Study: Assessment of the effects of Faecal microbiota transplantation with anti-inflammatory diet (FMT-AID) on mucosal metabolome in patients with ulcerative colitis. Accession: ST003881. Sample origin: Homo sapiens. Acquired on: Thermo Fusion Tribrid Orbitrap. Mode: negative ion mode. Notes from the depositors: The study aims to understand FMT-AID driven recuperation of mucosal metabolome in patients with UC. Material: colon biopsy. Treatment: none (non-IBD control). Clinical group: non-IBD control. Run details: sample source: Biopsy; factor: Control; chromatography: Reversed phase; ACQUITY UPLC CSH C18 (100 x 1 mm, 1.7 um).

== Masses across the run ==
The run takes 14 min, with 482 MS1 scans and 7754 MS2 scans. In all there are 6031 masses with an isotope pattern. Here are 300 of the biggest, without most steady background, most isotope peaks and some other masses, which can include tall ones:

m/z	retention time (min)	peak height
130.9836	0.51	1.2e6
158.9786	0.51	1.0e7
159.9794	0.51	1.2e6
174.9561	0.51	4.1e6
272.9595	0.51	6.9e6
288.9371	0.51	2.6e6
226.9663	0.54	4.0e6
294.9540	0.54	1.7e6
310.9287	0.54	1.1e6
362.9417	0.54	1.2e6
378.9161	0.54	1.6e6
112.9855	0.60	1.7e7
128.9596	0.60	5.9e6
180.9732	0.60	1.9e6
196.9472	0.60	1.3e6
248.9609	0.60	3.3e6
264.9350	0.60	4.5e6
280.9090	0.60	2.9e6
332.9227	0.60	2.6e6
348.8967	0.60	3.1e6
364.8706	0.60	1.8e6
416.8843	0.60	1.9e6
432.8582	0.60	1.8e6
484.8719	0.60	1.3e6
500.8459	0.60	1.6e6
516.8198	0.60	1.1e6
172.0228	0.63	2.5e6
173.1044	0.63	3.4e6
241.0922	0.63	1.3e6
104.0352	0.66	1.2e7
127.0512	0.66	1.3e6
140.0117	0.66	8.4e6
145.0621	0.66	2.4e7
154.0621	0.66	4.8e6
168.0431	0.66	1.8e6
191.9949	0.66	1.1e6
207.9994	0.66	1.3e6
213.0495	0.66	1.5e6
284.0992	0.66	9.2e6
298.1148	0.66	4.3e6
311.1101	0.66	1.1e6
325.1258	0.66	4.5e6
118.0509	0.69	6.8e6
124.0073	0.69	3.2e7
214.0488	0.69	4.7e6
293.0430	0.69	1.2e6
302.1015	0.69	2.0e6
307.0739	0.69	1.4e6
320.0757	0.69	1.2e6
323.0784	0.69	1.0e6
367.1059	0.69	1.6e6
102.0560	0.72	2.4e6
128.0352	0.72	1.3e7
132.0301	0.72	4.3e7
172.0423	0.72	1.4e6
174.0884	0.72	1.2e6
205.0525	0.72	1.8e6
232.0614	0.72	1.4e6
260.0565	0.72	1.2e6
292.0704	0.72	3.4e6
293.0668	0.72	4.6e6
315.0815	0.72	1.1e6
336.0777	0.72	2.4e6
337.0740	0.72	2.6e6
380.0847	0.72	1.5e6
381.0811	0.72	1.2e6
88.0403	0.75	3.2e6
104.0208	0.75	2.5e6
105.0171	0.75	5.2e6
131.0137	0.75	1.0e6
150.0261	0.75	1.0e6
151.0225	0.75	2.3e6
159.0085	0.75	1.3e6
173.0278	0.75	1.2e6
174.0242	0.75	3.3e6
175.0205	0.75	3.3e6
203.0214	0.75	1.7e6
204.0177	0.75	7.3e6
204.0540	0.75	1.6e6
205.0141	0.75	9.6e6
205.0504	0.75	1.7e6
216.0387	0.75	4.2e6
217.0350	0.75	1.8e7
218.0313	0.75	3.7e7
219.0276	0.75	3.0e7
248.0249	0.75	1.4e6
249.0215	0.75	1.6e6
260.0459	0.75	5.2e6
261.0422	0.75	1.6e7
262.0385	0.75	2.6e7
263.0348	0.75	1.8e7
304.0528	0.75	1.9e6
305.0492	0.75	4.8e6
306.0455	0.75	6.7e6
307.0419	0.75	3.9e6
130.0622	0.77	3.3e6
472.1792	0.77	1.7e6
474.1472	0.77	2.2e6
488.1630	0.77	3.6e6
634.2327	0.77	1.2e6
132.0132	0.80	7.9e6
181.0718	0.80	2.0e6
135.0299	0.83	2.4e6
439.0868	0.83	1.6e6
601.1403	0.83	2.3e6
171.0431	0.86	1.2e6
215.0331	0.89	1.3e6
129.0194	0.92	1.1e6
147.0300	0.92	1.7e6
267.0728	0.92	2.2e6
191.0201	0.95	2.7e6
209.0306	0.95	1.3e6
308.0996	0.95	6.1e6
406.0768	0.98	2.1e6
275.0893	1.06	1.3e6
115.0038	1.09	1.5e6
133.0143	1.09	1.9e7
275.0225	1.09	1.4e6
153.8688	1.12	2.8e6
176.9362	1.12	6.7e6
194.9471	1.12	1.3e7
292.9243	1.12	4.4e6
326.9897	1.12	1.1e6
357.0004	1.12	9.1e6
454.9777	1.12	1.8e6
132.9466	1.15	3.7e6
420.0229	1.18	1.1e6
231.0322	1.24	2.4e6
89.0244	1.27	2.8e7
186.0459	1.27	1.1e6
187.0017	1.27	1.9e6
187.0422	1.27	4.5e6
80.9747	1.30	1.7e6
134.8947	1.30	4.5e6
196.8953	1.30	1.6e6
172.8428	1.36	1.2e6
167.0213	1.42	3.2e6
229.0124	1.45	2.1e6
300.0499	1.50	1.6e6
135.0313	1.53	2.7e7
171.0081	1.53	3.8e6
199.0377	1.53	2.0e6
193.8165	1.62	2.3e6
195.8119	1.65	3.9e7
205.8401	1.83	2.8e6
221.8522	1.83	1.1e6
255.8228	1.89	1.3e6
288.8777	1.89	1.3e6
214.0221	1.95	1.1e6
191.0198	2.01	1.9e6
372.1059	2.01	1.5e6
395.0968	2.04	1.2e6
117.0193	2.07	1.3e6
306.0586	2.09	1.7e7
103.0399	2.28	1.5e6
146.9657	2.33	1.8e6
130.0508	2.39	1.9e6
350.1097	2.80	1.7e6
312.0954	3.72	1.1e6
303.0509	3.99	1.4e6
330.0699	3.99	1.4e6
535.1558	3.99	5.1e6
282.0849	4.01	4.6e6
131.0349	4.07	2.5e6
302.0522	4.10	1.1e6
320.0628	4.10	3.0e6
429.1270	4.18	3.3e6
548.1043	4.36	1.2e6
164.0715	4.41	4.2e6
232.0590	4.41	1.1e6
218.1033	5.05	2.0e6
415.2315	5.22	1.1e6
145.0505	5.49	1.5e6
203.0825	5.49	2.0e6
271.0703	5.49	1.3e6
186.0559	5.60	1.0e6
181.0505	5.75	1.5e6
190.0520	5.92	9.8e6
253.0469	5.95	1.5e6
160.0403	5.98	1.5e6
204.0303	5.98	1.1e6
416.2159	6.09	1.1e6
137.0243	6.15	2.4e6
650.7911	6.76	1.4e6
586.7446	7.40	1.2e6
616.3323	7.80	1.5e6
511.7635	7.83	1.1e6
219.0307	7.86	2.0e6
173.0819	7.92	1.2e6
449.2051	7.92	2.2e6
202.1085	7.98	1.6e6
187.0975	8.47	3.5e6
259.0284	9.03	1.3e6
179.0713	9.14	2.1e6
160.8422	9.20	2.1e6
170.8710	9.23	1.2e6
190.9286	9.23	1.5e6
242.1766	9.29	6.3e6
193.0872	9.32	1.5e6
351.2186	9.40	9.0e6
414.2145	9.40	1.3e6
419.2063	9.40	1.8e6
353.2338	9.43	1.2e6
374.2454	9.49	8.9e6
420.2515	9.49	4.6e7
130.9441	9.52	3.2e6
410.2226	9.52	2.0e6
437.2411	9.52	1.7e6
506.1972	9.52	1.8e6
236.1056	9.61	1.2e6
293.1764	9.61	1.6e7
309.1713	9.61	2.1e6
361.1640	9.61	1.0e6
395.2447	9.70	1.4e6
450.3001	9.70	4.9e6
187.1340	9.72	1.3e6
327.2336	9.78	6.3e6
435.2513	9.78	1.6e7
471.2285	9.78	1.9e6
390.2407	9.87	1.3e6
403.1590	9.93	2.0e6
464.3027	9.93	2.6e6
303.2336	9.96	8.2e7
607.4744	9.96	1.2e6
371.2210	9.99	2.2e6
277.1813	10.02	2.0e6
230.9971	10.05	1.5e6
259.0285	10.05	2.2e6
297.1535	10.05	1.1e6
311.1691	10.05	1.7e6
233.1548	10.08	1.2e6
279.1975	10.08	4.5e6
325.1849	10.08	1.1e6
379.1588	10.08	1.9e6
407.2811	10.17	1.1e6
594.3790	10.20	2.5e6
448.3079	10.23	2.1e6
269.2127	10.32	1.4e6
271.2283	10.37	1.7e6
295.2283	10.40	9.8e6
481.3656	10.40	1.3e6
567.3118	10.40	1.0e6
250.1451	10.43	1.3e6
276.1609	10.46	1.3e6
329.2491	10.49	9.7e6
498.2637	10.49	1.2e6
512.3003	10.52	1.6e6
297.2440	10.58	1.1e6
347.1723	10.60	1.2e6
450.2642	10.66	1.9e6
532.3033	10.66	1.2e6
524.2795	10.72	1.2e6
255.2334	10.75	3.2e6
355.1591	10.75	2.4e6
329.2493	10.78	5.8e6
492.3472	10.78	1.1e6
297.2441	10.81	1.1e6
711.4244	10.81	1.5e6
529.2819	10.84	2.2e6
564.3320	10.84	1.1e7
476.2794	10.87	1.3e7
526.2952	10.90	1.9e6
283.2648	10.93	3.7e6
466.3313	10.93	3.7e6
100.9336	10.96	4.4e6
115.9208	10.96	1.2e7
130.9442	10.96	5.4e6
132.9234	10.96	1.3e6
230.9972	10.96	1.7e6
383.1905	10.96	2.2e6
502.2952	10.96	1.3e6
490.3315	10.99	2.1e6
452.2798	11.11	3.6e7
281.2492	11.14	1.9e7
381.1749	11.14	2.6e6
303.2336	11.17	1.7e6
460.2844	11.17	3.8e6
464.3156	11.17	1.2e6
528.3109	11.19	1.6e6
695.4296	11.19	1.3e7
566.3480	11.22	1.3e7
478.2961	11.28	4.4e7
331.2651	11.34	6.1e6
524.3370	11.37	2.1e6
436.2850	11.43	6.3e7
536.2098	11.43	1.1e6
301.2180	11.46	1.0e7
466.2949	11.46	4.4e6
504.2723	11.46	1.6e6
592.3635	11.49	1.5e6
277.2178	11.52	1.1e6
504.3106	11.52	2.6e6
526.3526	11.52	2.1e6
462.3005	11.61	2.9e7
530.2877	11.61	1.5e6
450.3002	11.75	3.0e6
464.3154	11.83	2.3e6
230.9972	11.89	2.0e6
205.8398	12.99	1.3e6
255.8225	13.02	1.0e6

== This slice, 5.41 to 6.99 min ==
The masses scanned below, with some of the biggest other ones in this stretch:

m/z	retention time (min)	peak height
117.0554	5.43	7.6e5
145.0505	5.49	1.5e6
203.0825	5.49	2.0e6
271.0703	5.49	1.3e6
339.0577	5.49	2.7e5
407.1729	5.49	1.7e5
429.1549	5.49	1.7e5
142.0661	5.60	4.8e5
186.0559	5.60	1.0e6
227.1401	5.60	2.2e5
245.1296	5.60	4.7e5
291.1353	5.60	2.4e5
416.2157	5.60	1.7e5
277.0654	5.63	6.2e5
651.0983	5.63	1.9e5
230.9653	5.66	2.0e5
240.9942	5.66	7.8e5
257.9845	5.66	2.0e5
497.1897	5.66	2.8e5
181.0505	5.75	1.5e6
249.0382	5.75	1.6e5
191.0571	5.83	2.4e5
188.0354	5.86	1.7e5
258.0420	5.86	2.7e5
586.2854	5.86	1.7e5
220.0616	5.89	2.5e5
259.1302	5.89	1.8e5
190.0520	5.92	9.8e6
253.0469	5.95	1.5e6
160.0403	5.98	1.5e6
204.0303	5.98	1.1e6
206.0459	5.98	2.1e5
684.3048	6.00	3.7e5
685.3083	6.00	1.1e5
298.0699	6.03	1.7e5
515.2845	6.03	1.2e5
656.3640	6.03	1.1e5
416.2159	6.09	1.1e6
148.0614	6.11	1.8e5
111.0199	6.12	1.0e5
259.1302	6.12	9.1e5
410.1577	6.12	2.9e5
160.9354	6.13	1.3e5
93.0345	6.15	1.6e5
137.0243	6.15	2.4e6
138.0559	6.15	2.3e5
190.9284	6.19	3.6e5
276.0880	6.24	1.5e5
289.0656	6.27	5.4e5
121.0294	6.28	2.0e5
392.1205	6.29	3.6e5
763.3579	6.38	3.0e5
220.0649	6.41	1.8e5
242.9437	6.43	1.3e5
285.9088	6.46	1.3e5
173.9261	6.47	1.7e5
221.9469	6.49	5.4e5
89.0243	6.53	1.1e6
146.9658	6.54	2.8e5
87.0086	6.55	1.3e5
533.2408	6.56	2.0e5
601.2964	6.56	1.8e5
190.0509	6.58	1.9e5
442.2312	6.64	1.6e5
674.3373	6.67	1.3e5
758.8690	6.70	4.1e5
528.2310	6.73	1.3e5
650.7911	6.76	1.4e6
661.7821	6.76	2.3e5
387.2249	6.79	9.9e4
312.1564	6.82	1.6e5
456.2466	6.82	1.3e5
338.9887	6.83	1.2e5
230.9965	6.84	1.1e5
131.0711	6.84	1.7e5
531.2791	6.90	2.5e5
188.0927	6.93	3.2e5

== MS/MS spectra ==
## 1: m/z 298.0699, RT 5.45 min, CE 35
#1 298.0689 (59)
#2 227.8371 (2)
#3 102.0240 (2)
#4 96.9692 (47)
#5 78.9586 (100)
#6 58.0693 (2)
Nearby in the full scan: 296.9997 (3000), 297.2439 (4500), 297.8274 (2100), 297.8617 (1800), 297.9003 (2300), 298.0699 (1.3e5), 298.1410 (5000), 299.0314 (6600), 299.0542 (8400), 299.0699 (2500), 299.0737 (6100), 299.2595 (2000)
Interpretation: C9H17NO8P-; most likely C9H18NO8P as [M-H]-. No structure assigned. Confidence 0.87.
Chance of each structure for C9H18NO8P [M-H]-:
- 37% Phosphopantothenic acid, CC(C)(COP(=O)(O)O)C(O)C(=O)NCCC(=O)O
- 11% CC(=O)NC1C(O)CC(COP(=O)(O)O)C(O)C1O
- 3% CC(=O)OC1CN(C)C(COP(=O)(O)O)C(O)C1O (in silico)
- 49% something else
Peaks:
- 298.0689 C9H17NO8P- (precursor)
- 96.9692 H2O4P-
- 78.9586 O3P-

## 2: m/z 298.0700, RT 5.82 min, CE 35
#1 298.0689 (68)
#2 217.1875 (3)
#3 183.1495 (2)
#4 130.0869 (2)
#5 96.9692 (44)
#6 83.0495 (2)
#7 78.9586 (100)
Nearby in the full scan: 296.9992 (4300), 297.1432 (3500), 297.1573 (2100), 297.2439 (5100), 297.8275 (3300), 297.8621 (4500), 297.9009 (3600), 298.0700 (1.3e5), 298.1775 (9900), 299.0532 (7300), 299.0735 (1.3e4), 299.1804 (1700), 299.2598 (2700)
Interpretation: Ion formula C9H17NO8P-; adduct and structure open. Confidence 1.00. Class: Carboxylic acids and derivatives.
Peaks:
- 298.0689 C9H17NO8P- (precursor)
- 96.9692 H2O4P-
- 78.9586 O3P-

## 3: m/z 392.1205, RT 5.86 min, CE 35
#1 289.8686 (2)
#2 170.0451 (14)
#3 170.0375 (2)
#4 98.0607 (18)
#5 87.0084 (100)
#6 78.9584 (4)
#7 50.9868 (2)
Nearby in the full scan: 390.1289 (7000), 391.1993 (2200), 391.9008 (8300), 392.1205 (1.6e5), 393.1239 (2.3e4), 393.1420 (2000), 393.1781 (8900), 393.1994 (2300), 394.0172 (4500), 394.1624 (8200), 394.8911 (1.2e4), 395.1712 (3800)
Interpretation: C15H22NO11-; most likely C15H23NO11 as [M-H]-. No structure assigned. Confidence 0.91. Class: Organooxygen compounds.
Chance of each structure for C15H23NO11 [M-H]-:
- 18% CC(=O)NC1C(O)CC(O)(C(=O)O)OC1C(O)C(COC(C)=O)OC(C)=O
- 12% CC(=O)NC1C(O)CC(O)(C(=O)O)OC1C(OC(C)=O)C(O)COC(C)=O
- 3% CC(=O)NC(C(O)CC(=O)C(=O)O)C(O)C(OC(C)=O)C(O)COC(C)=O
- 67% something else
Peaks:
- 170.0451 C7H8NO4-
- 98.0607 C5H8NO-
- 87.0084 C3H3O3-

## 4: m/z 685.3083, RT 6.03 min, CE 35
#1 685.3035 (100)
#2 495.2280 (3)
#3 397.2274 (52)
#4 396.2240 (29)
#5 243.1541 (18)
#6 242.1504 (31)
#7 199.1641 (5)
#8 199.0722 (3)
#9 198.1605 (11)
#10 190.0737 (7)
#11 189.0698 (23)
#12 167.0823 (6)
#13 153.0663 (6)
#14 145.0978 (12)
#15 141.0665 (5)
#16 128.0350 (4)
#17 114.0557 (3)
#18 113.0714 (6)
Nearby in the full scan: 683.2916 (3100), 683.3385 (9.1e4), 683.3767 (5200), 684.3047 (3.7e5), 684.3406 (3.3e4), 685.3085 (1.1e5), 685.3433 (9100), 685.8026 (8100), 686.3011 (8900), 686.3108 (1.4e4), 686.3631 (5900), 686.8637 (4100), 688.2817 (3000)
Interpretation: C29H46N7O10S-; most likely C29H47N7O10S as [M-H]-. No structure assigned. Confidence 0.86. Class: Polypeptides. The selected precursor is its M+1 isotope peak.

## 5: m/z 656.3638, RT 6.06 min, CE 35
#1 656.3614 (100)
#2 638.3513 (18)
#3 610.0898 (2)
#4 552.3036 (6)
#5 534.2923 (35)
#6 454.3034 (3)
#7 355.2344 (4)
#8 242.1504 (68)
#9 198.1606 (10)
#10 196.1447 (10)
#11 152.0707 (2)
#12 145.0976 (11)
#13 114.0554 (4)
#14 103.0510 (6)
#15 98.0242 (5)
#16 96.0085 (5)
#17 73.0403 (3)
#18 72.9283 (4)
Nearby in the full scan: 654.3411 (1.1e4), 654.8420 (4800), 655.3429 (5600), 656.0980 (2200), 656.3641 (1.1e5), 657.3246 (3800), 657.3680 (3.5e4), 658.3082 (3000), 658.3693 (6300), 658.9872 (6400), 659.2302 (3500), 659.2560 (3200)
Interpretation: Unknown.

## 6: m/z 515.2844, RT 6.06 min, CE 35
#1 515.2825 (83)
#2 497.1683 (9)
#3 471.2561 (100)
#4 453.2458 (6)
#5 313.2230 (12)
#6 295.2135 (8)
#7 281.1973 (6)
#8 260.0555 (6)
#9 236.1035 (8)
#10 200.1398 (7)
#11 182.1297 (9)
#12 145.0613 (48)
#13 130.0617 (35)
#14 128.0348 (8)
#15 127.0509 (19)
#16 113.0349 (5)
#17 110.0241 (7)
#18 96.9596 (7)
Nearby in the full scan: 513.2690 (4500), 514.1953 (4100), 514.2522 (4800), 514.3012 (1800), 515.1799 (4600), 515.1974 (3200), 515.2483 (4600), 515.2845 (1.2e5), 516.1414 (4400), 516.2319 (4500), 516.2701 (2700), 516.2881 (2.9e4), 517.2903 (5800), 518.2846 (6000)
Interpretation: C22H39N6O8-; most likely C22H40N6O8 as [M-H]-. No structure assigned. Confidence 0.97. Class: Carboxylic acids and derivatives.
Peaks:
- 515.2825 C22H39N6O8- (precursor)
- 313.2230 C15H29N4O3-
- 281.1973 C14H25N4O2-
- 236.1035 C11H14N3O3-
- 200.1398 C9H18N3O2-
- 182.1297 C9H16N3O-
- 145.0613 C5H9N2O3-
- 130.0617 C4H8N3O2-
- 128.0348 C5H6NO3-
- 127.0509 C5H7N2O2-
- 113.0349 C4H5N2O2-
- 110.0241 C5H4NO2-

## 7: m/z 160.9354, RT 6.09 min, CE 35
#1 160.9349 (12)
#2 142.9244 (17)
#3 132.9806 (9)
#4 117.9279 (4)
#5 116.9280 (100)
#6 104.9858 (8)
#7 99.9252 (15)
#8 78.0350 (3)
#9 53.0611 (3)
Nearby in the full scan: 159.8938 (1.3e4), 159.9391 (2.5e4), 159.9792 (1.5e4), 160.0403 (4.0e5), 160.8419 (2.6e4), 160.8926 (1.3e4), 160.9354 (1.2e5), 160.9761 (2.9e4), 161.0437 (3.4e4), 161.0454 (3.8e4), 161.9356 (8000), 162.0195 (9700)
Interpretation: Reads as inorganic or metal-containing ion. Confidence 0.80. The spectrum may be mixed.

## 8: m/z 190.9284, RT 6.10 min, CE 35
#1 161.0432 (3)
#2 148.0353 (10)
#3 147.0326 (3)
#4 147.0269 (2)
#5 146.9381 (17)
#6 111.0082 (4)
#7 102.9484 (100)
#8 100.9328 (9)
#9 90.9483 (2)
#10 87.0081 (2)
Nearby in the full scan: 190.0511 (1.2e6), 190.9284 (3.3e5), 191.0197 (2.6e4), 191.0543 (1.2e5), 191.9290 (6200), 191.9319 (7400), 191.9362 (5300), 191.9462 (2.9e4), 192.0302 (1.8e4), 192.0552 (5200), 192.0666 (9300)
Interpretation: Reads as inorganic or metal-containing ion. Confidence 0.80.

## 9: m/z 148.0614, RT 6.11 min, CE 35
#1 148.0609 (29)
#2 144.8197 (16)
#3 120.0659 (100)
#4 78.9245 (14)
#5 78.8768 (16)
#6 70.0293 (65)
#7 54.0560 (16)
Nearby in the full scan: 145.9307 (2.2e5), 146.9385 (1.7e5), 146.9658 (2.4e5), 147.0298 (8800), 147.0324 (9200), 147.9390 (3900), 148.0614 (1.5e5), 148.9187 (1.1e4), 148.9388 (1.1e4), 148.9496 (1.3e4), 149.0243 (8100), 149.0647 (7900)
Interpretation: Tentative composition C5H10NO4-. A better scan would help confirm this. Confidence 0.89.
Peaks:
- 148.0609 C5H10NO4- (precursor)
- 120.0659 C4H10NO3- (CO lost)
- 70.0293 C3H4NO- (C2H6O3 lost)

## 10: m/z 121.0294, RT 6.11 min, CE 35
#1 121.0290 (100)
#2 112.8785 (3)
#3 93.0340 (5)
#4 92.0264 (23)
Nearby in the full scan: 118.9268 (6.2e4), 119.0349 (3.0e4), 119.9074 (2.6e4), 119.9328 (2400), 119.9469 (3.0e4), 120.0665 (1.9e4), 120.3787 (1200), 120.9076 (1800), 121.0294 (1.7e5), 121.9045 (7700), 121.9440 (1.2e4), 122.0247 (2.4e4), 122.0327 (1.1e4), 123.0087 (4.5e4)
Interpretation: C7H5O2-; most likely C7H6O2 as [M-H]-. No structure assigned. Confidence 0.85.
Chance of each structure for C7H6O2 [M-H]-:
- 36% 2-Hydroxybenzaldehyde, O=Cc1ccccc1O
- 17% 4-hydroxybenzaldehyde, O=Cc1ccc(O)cc1
- 11% 3-Hydroxybenzaldehyde, O=Cc1cccc(O)c1
- 36% something else
Peaks:
- 121.0290 C7H5O2- (precursor)
- 93.0340 C6H5O- (CO lost)
- 92.0264 C6H4O-•

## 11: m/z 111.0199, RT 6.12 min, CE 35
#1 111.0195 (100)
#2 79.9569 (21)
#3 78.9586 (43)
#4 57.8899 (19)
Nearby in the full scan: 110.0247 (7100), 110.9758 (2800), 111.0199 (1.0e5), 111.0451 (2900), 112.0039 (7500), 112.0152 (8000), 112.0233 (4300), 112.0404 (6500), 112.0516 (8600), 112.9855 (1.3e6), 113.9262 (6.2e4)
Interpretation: Tentative composition C4H3N2O2-.

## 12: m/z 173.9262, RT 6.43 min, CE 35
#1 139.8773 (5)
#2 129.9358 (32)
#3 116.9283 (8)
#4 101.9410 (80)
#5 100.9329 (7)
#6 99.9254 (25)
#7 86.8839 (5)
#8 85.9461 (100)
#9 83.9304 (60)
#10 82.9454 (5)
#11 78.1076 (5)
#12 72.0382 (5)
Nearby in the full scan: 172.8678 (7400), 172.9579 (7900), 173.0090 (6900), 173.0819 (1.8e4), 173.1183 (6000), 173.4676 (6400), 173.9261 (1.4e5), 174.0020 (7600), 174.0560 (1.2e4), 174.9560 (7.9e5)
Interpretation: Reads as inorganic or metal-containing ion. Confidence 0.80.

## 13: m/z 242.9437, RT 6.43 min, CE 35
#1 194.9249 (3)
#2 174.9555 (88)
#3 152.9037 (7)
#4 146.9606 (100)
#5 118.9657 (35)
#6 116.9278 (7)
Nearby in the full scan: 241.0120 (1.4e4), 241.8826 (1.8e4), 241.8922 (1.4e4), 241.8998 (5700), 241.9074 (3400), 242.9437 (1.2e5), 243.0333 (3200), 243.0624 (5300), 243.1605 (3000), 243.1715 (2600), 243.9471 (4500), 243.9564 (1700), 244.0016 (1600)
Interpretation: Reads as inorganic or metal-containing ion. A better scan would help confirm this. Confidence 0.78.

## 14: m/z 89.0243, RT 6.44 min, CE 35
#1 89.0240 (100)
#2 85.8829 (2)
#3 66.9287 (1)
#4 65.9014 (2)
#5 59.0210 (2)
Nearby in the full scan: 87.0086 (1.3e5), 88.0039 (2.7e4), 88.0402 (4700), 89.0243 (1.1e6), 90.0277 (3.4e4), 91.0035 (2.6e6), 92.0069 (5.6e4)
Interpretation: Tentative composition C3H5O3-.

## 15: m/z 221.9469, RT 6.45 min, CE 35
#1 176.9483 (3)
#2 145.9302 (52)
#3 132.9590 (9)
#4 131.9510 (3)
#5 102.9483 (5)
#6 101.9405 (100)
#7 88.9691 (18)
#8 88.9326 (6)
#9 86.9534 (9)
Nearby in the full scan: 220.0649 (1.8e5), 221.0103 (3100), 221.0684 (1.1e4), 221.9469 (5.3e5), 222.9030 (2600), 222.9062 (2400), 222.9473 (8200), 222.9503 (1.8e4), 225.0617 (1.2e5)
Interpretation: Reads as inorganic or metal-containing ion. Confidence 0.80.

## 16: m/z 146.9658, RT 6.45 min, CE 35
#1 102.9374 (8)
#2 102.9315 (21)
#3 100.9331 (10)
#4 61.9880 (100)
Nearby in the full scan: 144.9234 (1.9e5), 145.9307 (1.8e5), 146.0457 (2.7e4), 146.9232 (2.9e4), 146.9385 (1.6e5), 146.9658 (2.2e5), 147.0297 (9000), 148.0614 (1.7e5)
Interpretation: Reads as inorganic or metal-containing ion. A better scan would help confirm this. Confidence 0.78. The spectrum may be mixed.

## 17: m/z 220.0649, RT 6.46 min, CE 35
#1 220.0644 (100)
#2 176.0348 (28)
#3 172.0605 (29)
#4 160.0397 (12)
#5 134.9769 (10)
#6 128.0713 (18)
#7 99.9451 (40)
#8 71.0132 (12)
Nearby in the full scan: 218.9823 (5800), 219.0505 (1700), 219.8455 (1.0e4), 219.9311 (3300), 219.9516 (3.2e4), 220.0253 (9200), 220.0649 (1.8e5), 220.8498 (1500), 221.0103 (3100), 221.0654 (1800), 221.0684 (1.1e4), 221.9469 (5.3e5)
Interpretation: Ion formula C8H14NO4S-; adduct and structure open. A better scan would help confirm this.

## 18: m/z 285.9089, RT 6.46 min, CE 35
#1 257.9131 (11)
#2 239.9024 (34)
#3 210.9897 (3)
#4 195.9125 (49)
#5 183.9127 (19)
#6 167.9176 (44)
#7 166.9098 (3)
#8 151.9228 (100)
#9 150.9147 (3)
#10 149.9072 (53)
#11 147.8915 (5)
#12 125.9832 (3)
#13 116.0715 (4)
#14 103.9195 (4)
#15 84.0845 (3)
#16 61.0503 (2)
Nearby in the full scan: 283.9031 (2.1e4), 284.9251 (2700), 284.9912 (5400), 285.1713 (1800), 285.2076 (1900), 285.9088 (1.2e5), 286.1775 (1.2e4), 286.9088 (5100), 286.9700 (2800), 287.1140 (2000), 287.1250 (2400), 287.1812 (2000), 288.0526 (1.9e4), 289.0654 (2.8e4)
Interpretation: Reads as inorganic or metal-containing ion. Confidence 0.80.

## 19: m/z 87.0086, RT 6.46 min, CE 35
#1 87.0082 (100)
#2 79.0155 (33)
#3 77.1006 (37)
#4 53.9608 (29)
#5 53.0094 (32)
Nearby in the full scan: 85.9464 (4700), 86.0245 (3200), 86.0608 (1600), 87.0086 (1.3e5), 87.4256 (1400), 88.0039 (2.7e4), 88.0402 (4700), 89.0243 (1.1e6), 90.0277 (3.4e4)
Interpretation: Tentative composition C3H3O3-. Some main peaks are unassigned, so the spectrum may be mixed.

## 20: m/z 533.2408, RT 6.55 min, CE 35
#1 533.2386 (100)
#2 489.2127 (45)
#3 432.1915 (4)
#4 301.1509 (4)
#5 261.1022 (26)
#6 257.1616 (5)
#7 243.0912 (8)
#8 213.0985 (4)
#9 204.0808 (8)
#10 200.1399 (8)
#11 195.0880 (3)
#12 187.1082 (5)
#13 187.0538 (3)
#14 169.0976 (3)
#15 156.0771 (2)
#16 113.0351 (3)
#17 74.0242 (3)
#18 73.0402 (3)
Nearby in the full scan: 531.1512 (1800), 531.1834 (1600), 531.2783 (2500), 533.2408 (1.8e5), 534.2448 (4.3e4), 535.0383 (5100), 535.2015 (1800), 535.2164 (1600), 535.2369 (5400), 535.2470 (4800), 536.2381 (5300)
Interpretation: Candidate ion formulas, none certain: C29H33N4O6- 0.17.

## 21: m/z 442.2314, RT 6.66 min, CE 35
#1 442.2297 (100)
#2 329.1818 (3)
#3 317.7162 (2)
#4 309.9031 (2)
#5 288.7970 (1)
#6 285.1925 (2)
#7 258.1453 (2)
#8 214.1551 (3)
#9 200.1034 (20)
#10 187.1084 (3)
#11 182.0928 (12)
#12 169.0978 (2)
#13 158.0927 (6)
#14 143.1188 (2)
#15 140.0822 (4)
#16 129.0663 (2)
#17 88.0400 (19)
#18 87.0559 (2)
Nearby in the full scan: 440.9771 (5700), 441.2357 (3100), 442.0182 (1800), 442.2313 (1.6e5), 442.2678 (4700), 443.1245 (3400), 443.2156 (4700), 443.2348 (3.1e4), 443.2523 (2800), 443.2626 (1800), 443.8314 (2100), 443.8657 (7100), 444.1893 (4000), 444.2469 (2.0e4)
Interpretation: No annotation.

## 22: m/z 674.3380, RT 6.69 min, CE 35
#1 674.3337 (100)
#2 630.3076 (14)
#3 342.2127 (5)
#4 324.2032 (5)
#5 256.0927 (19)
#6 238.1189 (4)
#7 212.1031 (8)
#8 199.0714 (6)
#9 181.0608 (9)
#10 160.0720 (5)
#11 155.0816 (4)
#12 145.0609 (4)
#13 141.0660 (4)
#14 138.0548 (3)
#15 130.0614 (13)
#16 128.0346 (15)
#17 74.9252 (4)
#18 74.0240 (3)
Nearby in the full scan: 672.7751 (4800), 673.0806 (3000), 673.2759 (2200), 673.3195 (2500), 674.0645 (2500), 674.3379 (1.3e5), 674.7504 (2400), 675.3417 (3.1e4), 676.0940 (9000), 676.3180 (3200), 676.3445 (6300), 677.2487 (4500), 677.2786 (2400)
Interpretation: Unassigned.

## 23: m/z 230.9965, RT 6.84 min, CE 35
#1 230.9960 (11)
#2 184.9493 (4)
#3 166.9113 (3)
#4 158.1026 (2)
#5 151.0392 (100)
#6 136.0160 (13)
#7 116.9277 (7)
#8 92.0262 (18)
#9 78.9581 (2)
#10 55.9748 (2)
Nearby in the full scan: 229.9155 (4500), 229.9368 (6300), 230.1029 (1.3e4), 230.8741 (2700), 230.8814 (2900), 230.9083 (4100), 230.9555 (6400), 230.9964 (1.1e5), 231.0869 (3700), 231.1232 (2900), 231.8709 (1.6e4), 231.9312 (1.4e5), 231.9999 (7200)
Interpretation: C8H7O6S-; most likely C8H8O6S as [M-H]-. No structure assigned. Confidence 0.99.
Chance of each structure for C8H8O6S [M-H]-:
- 49% methyl-4-hydroxybenzoate O-sulfate, COC(=O)c1ccc(OS(=O)(=O)O)cc1
- 4% Vanillin-4-sulfate, COc1cc(C=O)ccc1OS(=O)(=O)O
- 3% COC(=O)c1cccc(OS(=O)(=O)O)c1 (in silico)
- 44% something else
Peaks:
- 230.9960 C8H7O6S- (precursor)
- 151.0392 C8H7O3- (SO3 lost)
- 136.0160 C7H4O3-•
- 92.0262 C6H4O-•

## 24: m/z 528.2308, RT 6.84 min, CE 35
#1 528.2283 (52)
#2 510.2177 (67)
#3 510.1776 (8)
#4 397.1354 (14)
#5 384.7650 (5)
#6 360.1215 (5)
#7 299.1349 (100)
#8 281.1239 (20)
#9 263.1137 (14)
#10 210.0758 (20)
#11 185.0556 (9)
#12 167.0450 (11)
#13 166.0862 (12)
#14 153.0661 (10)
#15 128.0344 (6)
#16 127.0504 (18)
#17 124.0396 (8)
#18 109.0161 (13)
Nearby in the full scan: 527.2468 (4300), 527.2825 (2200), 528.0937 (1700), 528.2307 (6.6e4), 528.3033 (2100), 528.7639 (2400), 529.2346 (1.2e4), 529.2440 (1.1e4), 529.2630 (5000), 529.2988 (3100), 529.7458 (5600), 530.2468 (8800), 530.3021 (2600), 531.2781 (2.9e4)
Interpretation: C22H34N5O10-; most likely C22H35N5O10 as [M-H]-. No structure assigned. Confidence 0.99. Class: Polypeptides.
Peaks:
- 528.2283 C22H34N5O10- (precursor)
- 510.2177 C22H32N5O9- (H2O lost)
- 397.1354 C16H21N4O8-
- 299.1349 C12H19N4O5-
- 263.1137 C12H15N4O3-
- 210.0758 C10H12NO4-
- 185.0556 C7H9N2O4-
- 167.0450 C7H7N2O3-
- 166.0862 C9H12NO2-
- 153.0661 C7H9N2O2-
- 128.0344 C5H6NO3-
- 127.0504 C5H7N2O2-
- 124.0396 C6H6NO2-
- 109.0161 C5H3NO2-•

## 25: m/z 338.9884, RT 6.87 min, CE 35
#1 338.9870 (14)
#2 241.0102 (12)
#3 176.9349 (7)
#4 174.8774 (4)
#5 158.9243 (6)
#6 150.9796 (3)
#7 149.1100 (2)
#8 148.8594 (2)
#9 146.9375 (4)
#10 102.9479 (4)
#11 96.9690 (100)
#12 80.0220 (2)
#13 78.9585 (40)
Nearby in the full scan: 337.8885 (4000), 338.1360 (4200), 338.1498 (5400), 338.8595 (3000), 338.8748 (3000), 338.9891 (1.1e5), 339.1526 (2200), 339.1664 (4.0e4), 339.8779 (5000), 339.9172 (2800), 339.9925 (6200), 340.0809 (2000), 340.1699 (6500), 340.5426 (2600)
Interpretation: C6H13O12P2-; most likely C6H14O12P2 as [M-H]-. No structure assigned. Confidence 0.99. Class: Organooxygen compounds.
Peaks:
- 338.9870 C6H13O12P2- (precursor)
- 241.0102 C6H10O8P- (H3PO4 lost)
- 96.9690 H2O4P-
- 78.9585 O3P-

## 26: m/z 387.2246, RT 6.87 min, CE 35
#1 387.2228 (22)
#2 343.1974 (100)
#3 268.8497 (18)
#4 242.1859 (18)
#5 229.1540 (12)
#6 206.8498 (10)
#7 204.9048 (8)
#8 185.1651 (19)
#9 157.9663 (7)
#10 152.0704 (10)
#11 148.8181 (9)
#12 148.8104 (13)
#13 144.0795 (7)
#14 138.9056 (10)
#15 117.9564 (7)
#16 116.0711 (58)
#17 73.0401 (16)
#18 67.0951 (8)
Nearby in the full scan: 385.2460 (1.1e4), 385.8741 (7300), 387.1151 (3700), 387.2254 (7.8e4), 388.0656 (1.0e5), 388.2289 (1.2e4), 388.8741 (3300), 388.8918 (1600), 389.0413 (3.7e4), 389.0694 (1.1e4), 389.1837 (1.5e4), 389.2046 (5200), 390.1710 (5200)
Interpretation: Candidate ion formulas, none certain: C17H31N4O6- 0.13.

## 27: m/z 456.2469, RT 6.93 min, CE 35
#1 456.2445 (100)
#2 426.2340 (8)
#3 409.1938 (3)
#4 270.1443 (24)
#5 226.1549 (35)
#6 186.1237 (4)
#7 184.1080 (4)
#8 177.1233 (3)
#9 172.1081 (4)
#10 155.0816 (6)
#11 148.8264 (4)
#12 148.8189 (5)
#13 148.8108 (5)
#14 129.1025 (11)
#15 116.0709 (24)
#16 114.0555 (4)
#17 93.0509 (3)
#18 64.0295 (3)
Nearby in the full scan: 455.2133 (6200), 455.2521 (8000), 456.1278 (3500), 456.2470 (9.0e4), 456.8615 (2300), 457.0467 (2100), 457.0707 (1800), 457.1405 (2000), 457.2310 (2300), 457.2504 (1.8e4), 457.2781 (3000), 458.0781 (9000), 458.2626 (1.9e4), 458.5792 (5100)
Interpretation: C20H34N5O7-; most likely C20H35N5O7 as [M-H]-. No structure assigned. Confidence 0.96.
Peaks:
- 456.2445 C20H34N5O7- (precursor)
- 426.2340 C19H32N5O6- (CH2O lost)
- 270.1443 C12H20N3O4-
- 226.1549 C11H20N3O2-
- 186.1237 C8H16N3O2-
- 184.1080 C8H14N3O2-
- 177.1233 C7H17N2O3-
- 172.1081 C7H14N3O2-
- 155.0816 C7H11N2O2-
- 129.1025 C6H13N2O-
- 116.0709 C5H10NO2-
- 114.0555 C5H8NO2-

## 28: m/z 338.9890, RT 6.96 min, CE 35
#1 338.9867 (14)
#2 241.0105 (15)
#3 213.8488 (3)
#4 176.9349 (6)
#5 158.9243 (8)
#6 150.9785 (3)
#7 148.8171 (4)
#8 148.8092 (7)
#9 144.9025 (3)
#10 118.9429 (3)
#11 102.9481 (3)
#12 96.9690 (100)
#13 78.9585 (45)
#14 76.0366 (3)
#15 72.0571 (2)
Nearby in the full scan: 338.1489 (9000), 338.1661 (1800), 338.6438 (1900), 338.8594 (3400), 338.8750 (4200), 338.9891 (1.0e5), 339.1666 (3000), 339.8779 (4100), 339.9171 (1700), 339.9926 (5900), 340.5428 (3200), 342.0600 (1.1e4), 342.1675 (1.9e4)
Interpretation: C6H13O12P2-; most likely C6H14O12P2 as [M-H]-. No structure assigned. Confidence 0.98. Class: Organooxygen compounds.
Peaks:
- 338.9867 C6H13O12P2- (precursor)
- 241.0105 C6H10O8P- (H3PO4 lost)
- 96.9690 H2O4P-
- 78.9585 O3P-

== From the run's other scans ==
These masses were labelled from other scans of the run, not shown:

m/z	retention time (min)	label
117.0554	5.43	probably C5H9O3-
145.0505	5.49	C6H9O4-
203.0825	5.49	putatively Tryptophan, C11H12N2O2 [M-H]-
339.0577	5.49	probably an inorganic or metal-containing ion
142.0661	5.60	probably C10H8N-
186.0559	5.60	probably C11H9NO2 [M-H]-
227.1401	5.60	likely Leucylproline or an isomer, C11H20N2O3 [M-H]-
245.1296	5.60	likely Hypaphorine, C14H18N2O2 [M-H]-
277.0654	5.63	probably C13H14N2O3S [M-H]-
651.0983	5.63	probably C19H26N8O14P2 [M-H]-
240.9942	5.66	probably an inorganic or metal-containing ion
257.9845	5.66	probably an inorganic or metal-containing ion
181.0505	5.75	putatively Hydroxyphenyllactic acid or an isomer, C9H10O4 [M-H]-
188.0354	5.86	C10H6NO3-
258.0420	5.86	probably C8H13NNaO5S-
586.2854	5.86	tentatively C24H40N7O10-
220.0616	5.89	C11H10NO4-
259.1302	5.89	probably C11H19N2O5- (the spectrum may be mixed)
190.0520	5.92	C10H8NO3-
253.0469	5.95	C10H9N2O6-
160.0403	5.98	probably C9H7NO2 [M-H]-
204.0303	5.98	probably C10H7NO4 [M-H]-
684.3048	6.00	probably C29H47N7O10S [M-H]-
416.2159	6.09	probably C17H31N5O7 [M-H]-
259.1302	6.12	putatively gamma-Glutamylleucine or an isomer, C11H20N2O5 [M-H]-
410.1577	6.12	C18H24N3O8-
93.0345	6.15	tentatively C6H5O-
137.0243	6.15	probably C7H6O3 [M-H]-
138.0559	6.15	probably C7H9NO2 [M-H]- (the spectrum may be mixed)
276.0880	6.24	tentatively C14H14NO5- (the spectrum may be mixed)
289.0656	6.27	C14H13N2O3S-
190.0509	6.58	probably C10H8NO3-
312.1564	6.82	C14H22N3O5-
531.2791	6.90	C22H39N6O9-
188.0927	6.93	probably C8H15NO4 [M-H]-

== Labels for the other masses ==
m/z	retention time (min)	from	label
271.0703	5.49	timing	probably [M-H+HCOONa]- of the molecule that gives 203.0825 (putatively Tryptophan)
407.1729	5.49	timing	probably [2M-H]- of the molecule that gives 203.0825 (putatively Tryptophan)
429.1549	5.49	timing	probably [2M+Na-2H]- of the molecule that gives 203.0825 (putatively Tryptophan)
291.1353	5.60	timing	probably [M+HCOO]- of the molecule that gives 245.1296 (likely Hypaphorine)
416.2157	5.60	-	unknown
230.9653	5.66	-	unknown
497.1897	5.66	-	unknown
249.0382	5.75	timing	probably [M-H+HCOONa]- of the molecule that gives 181.0505 (putatively Hydroxyphenyllactic acid or an isomer)
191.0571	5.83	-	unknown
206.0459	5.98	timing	probably [M+HCOO]- of the molecule that gives 160.0403 (C9H7NO2)
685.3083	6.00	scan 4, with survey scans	probably an isotope peak of 684.3048
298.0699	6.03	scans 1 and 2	probably C9H18NO8P [M-H]-
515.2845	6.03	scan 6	probably C22H40N6O8 [M-H]-
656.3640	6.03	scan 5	unknown
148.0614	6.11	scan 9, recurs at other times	tentatively C5H10NO4- (perhaps background, or a peak's tail)
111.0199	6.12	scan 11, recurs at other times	tentatively C4H3N2O2- (perhaps background, or a peak's tail)
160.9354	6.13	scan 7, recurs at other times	probably an inorganic or metal-containing ion (perhaps background, or a peak's tail)
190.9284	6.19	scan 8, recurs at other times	probably an inorganic or metal-containing ion (perhaps background, or a peak's tail)
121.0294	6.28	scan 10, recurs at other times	probably C7H6O2 [M-H]- (perhaps background, or a peak's tail)
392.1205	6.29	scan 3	probably C15H23NO11 [M-H]-
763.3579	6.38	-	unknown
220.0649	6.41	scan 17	probably C8H14NO4S-
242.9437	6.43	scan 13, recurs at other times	probably an inorganic or metal-containing ion (perhaps background, or a peak's tail)
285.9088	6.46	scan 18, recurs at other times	probably an inorganic or metal-containing ion (perhaps background, or a peak's tail)
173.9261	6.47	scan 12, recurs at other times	probably an inorganic or metal-containing ion (perhaps background, or a peak's tail)
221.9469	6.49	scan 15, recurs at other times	probably an inorganic or metal-containing ion (perhaps background, or a peak's tail)
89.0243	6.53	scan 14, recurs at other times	tentatively C3H5O3- (perhaps background, or a peak's tail)
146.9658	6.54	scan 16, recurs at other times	probably an inorganic or metal-containing ion (perhaps background, or a peak's tail)
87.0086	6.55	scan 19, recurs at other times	tentatively C3H3O3- (the spectrum may be mixed) (perhaps background, or a peak's tail)
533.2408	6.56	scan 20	unknown
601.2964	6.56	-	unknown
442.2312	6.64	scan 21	unknown
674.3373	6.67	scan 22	unknown
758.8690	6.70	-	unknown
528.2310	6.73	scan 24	probably C22H35N5O10 [M-H]-
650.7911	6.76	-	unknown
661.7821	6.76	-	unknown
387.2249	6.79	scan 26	unknown
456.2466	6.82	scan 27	probably C20H35N5O7 [M-H]-
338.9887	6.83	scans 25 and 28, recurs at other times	probably C6H14O12P2 [M-H]- (perhaps background, or a peak's tail)
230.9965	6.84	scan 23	probably C8H8O6S [M-H]-
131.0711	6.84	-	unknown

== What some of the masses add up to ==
- At 5.49 min, 4 masses probably come from one molecule, putatively Tryptophan (C11H12N2O2): 203.0825 [M-H]-, 271.0703 [M-H+HCOONa]-, 407.1729 [2M-H]- and 429.1549 [2M+Na-2H]-.
- At 5.60 min, 2 masses probably come from one molecule, likely Hypaphorine (C14H18N2O2): 245.1296 [M-H]- and 291.1353 [M+HCOO]-.
- At 5.75 min, 2 masses probably come from one molecule, putatively Hydroxyphenyllactic acid or an isomer (C9H10O4): 181.0505 [M-H]- and 249.0382 [M-H+HCOONa]-.
- At 5.98 min, 2 masses probably come from one molecule, C9H7NO2: 160.0403 [M-H]- and 206.0459 [M+HCOO]-.